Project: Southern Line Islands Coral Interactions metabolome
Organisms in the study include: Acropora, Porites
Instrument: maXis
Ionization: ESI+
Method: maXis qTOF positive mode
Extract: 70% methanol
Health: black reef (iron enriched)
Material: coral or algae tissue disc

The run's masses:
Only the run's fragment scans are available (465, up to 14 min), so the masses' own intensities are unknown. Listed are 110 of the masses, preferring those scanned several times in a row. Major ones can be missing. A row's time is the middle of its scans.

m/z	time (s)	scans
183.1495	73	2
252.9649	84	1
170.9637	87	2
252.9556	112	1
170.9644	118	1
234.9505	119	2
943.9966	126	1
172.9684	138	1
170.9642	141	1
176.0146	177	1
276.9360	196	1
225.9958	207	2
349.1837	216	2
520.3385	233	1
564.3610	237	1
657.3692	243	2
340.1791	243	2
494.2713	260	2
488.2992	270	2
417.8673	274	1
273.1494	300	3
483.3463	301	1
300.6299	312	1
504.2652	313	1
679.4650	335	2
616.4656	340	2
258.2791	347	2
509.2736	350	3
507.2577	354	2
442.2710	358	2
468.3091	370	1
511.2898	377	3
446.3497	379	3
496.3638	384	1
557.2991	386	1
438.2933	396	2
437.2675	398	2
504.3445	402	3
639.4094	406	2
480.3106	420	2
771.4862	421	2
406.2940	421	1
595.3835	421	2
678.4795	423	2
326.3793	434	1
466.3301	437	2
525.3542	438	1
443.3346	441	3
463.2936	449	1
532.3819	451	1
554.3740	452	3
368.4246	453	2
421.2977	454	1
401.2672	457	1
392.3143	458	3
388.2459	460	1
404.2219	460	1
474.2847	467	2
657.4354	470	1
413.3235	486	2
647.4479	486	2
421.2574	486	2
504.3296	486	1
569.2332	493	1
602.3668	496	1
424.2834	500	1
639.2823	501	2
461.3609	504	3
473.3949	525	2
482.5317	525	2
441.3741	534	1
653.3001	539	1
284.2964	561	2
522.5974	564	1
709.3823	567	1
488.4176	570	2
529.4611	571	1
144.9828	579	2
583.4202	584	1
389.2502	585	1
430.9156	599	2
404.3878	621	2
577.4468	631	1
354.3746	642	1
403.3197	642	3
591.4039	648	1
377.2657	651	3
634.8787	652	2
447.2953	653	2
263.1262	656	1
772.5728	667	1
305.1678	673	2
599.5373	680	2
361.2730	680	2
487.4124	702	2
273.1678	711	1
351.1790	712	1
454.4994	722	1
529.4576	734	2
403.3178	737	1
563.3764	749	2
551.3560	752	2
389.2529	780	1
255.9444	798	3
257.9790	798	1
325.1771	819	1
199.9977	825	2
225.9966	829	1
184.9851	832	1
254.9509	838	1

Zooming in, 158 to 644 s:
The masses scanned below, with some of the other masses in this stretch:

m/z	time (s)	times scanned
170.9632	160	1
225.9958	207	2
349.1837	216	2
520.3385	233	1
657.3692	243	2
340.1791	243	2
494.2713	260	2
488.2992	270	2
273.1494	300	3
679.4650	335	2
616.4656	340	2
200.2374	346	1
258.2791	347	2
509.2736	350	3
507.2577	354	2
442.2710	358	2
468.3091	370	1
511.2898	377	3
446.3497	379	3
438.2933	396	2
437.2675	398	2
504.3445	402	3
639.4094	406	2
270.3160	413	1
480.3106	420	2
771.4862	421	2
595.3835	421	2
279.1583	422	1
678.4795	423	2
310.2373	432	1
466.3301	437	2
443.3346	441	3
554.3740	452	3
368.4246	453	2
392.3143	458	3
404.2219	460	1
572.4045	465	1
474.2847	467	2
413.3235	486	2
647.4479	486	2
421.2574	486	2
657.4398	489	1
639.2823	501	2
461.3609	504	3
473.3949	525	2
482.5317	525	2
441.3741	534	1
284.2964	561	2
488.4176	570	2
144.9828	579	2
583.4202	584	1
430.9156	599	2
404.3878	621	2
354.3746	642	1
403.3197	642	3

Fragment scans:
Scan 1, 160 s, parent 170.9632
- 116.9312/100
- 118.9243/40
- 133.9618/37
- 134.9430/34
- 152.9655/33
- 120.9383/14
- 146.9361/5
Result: Reads as inorganic or metal-containing ion.

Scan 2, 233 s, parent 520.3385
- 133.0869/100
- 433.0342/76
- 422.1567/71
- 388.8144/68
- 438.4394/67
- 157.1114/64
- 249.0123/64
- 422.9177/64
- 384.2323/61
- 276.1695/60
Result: Best ion formula, uncertain: C22H50NO12+. A better scan would help confirm this. Much of the strong signal is not assigned to this ion.

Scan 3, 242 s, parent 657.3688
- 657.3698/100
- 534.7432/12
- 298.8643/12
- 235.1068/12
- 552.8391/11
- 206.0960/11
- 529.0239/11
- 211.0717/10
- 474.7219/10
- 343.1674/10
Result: Best ion formula, uncertain: C28H58NaO15+. Another ion of the same compound would help confirm this.

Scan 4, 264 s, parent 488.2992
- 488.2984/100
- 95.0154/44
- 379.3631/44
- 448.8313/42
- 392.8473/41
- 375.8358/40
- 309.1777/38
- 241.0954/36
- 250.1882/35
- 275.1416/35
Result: Composition C26H43NNaO6+; not identified further. Another ion of the same compound would help confirm this. Much of the strong signal is not assigned to this ion.

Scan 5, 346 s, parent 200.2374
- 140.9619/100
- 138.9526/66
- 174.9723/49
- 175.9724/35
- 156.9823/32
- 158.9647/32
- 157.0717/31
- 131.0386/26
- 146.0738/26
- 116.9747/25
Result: Best ion formula, uncertain: C13H30N+. Much of the strong signal is not assigned to this ion.

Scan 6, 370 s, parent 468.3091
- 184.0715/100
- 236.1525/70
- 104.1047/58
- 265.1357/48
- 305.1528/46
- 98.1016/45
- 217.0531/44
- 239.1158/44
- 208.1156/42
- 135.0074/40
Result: Best ion formula, uncertain: C22H47NO7P+.

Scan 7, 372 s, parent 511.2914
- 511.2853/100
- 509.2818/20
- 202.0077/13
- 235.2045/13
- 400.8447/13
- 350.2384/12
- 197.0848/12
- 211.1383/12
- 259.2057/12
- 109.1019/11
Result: Best ion formula, uncertain: C26H40N4NaO5+. The call may need more than this one scan.
Peak assignments: 109.1019 C8H13+; 211.1383 C6H19N4O4+; 350.2384 C17H33N3NaO3+

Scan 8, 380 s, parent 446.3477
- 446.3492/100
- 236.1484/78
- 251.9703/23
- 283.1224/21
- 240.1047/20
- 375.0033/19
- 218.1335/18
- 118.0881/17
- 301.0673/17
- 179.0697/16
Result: Best ion formula, uncertain: C24H48NO6+. Much of the strong signal is not assigned to this ion.

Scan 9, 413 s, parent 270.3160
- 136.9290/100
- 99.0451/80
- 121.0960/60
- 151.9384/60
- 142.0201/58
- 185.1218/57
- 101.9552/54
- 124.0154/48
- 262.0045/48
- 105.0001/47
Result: Best ion formula, uncertain: C18H40N+. Much of the strong signal is not assigned to this ion.

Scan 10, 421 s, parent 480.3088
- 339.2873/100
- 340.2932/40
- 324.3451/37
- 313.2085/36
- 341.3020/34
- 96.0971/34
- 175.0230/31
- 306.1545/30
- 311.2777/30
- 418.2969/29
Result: Best ion formula, uncertain: C23H47NO7P+.

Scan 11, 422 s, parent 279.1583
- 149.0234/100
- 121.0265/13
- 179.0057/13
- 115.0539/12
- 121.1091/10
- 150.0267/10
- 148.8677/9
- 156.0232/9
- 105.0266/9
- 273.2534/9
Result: Composition C16H23O4+; not identified further.
Peak assignments: 115.0539 C9H7+; 121.0265 C7H5O2+; 149.0234 C8H5O3+
Possible structures for C16H22O4 [M+H]+ (probability): Dibutyl phthalate, CCCCOC(=O)c1ccccc1C(=O)OCCCC (18%); Diisobutyl phthalate, CC(C)COC(=O)c1ccccc1C(=O)OCC(C)C (4%); something else (78%)

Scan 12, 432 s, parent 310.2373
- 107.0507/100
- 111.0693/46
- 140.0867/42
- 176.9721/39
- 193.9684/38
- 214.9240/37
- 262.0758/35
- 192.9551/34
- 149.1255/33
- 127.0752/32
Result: Best ion formula, uncertain: C18H32NO3+. Much of the strong signal is not assigned to this ion.

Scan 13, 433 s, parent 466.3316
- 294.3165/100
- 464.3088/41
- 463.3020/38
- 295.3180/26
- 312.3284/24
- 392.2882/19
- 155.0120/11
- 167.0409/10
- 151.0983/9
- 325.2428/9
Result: Best ion formula, uncertain: C23H49NO6P+.
Peak assignments: 294.3165 C20H40N+; 312.3284 C20H42NO+; 392.2882 C20H43NO4P+ loss of C3H6O2

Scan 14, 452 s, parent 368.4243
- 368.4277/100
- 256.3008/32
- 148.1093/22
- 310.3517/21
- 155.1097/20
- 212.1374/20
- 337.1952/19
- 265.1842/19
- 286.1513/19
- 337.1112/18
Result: Best ion formula, uncertain: C25H54N+. Much of the strong signal is not assigned to this ion.

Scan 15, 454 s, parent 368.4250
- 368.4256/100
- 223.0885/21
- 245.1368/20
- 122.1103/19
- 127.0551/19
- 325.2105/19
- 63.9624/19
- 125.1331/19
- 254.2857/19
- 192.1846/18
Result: Best ion formula, uncertain: C25H54N+. A better scan would help confirm this. Much of the strong signal is not assigned to this ion.

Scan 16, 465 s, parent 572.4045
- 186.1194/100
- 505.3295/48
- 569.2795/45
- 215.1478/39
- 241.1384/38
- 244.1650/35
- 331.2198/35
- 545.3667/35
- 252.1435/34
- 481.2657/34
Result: Best ion formula, uncertain: C27H58NO11+. The call may need more than this one scan. Much of the strong signal is not assigned to this ion.

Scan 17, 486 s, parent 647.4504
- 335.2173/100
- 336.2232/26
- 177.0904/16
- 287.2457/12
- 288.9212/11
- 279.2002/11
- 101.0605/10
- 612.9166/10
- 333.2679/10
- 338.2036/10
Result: Best ion formula, uncertain: C36H64NaO8+. The call may need more than this one scan.
Peak assignments: 101.0605 C5H9O2+; 335.2173 C18H32NaO4+

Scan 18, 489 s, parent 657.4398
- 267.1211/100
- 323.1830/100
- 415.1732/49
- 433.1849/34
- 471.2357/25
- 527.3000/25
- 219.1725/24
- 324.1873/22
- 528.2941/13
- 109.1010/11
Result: [M+H]+ of C39H60O8; best candidate, uncertain: CC(C)(C)c1cc(CCC(=O)OCC(CO)(CO)COC(=O)CCc2cc(C(C)(C)C)c(O)c(C(C)(C)C)c2)cc(C(C)(C)C)c1O.
Peak assignments: 109.1010 C8H13+; 219.1725 C15H23O+; 267.1211 C14H19O5+; 415.1732 C23H27O7+; 433.1849 C23H29O8+; 471.2357 C27H35O7+; 527.3000 C31H43O7+
Possible structures for C39H60O8 [M+H]+ (probability): CC(C)(C)c1cc(CCC(=O)OCC(CO)(CO)COC(=O)CCc2cc(C(C)(C)C)c(O)c(C(C)(C)C)c2)cc(C(C)(C)C)c1O (61%); CC(C)(C)c1cc(CCC(=O)OCC(C)(COC(=O)CCc2cc(C(C)(C)C)c(O)c(C(C)(C)C)c2)C(O)O)cc(C(C)(C)C)c1O (7%); something else (32%)

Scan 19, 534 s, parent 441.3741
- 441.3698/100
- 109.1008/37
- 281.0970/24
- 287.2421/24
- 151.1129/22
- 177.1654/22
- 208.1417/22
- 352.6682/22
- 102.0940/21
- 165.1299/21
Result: Best ion formula, uncertain: C30H49O2+. Much of the strong signal is not assigned to this ion.

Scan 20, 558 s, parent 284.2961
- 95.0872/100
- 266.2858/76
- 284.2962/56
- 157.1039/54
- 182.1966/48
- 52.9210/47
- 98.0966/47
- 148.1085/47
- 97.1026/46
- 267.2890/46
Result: Best ion formula, uncertain: C18H38NO+. Much of the strong signal is not assigned to this ion.

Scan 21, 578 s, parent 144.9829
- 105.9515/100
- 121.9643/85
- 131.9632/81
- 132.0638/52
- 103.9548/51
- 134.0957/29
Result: Reads as inorganic or metal-containing ion. A better scan would help confirm this.

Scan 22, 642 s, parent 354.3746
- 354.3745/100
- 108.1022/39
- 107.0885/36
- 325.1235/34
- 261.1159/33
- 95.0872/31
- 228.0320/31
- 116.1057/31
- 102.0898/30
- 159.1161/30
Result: Best ion formula, uncertain: C23H48NO+. The call may need more than this one scan. Much of the strong signal is not assigned to this ion.

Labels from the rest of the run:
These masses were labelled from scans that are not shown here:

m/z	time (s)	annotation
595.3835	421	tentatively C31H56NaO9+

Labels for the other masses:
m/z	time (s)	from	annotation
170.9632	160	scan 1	probably an inorganic or metal-containing ion
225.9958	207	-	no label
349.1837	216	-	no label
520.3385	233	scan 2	tentatively C22H50NO12+ (the spectrum may be mixed)
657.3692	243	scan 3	tentatively C28H58NaO15+
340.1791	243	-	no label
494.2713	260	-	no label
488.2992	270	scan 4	probably C26H43NNaO6+ (the spectrum may be mixed)
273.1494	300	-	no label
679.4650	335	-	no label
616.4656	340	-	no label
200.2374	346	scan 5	tentatively C13H30N+ (the spectrum may be mixed)
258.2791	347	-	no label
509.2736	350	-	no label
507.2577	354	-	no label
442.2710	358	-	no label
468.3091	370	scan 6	tentatively C22H47NO7P+
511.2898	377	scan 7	tentatively C26H40N4NaO5+
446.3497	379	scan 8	tentatively C24H48NO6+ (the spectrum may be mixed)
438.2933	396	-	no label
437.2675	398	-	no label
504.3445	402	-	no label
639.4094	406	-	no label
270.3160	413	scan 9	tentatively C18H40N+ (the spectrum may be mixed)
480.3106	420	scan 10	tentatively C23H47NO7P+
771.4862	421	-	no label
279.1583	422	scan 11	C16H23O4+
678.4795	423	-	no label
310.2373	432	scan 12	tentatively C18H32NO3+ (the spectrum may be mixed)
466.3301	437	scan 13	tentatively C23H49NO6P+
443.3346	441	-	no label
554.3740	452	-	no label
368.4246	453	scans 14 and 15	tentatively C25H54N+ (the spectrum may be mixed)
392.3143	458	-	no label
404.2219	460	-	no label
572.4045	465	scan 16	tentatively C27H58NO11+ (the spectrum may be mixed)
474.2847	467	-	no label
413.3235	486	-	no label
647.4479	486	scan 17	tentatively C36H64NaO8+
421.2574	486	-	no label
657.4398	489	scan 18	tentatively CC(C)(C)c1cc(CCC(=O)OCC(CO)(CO)COC(=O)CCc2cc(C(C)(C)C)c(O)c(C(C)(C)C)c2)cc(C(C)(C)C)c1O, C39H60O8 [M+H]+, usually a lab contaminant
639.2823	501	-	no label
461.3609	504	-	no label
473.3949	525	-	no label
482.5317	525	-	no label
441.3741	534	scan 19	tentatively C30H49O2+ (the spectrum may be mixed)
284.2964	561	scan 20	tentatively C18H38NO+ (the spectrum may be mixed)
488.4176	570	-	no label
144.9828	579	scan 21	probably an inorganic or metal-containing ion
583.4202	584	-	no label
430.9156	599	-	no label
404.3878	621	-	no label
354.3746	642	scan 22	tentatively C23H48NO+ (the spectrum may be mixed)
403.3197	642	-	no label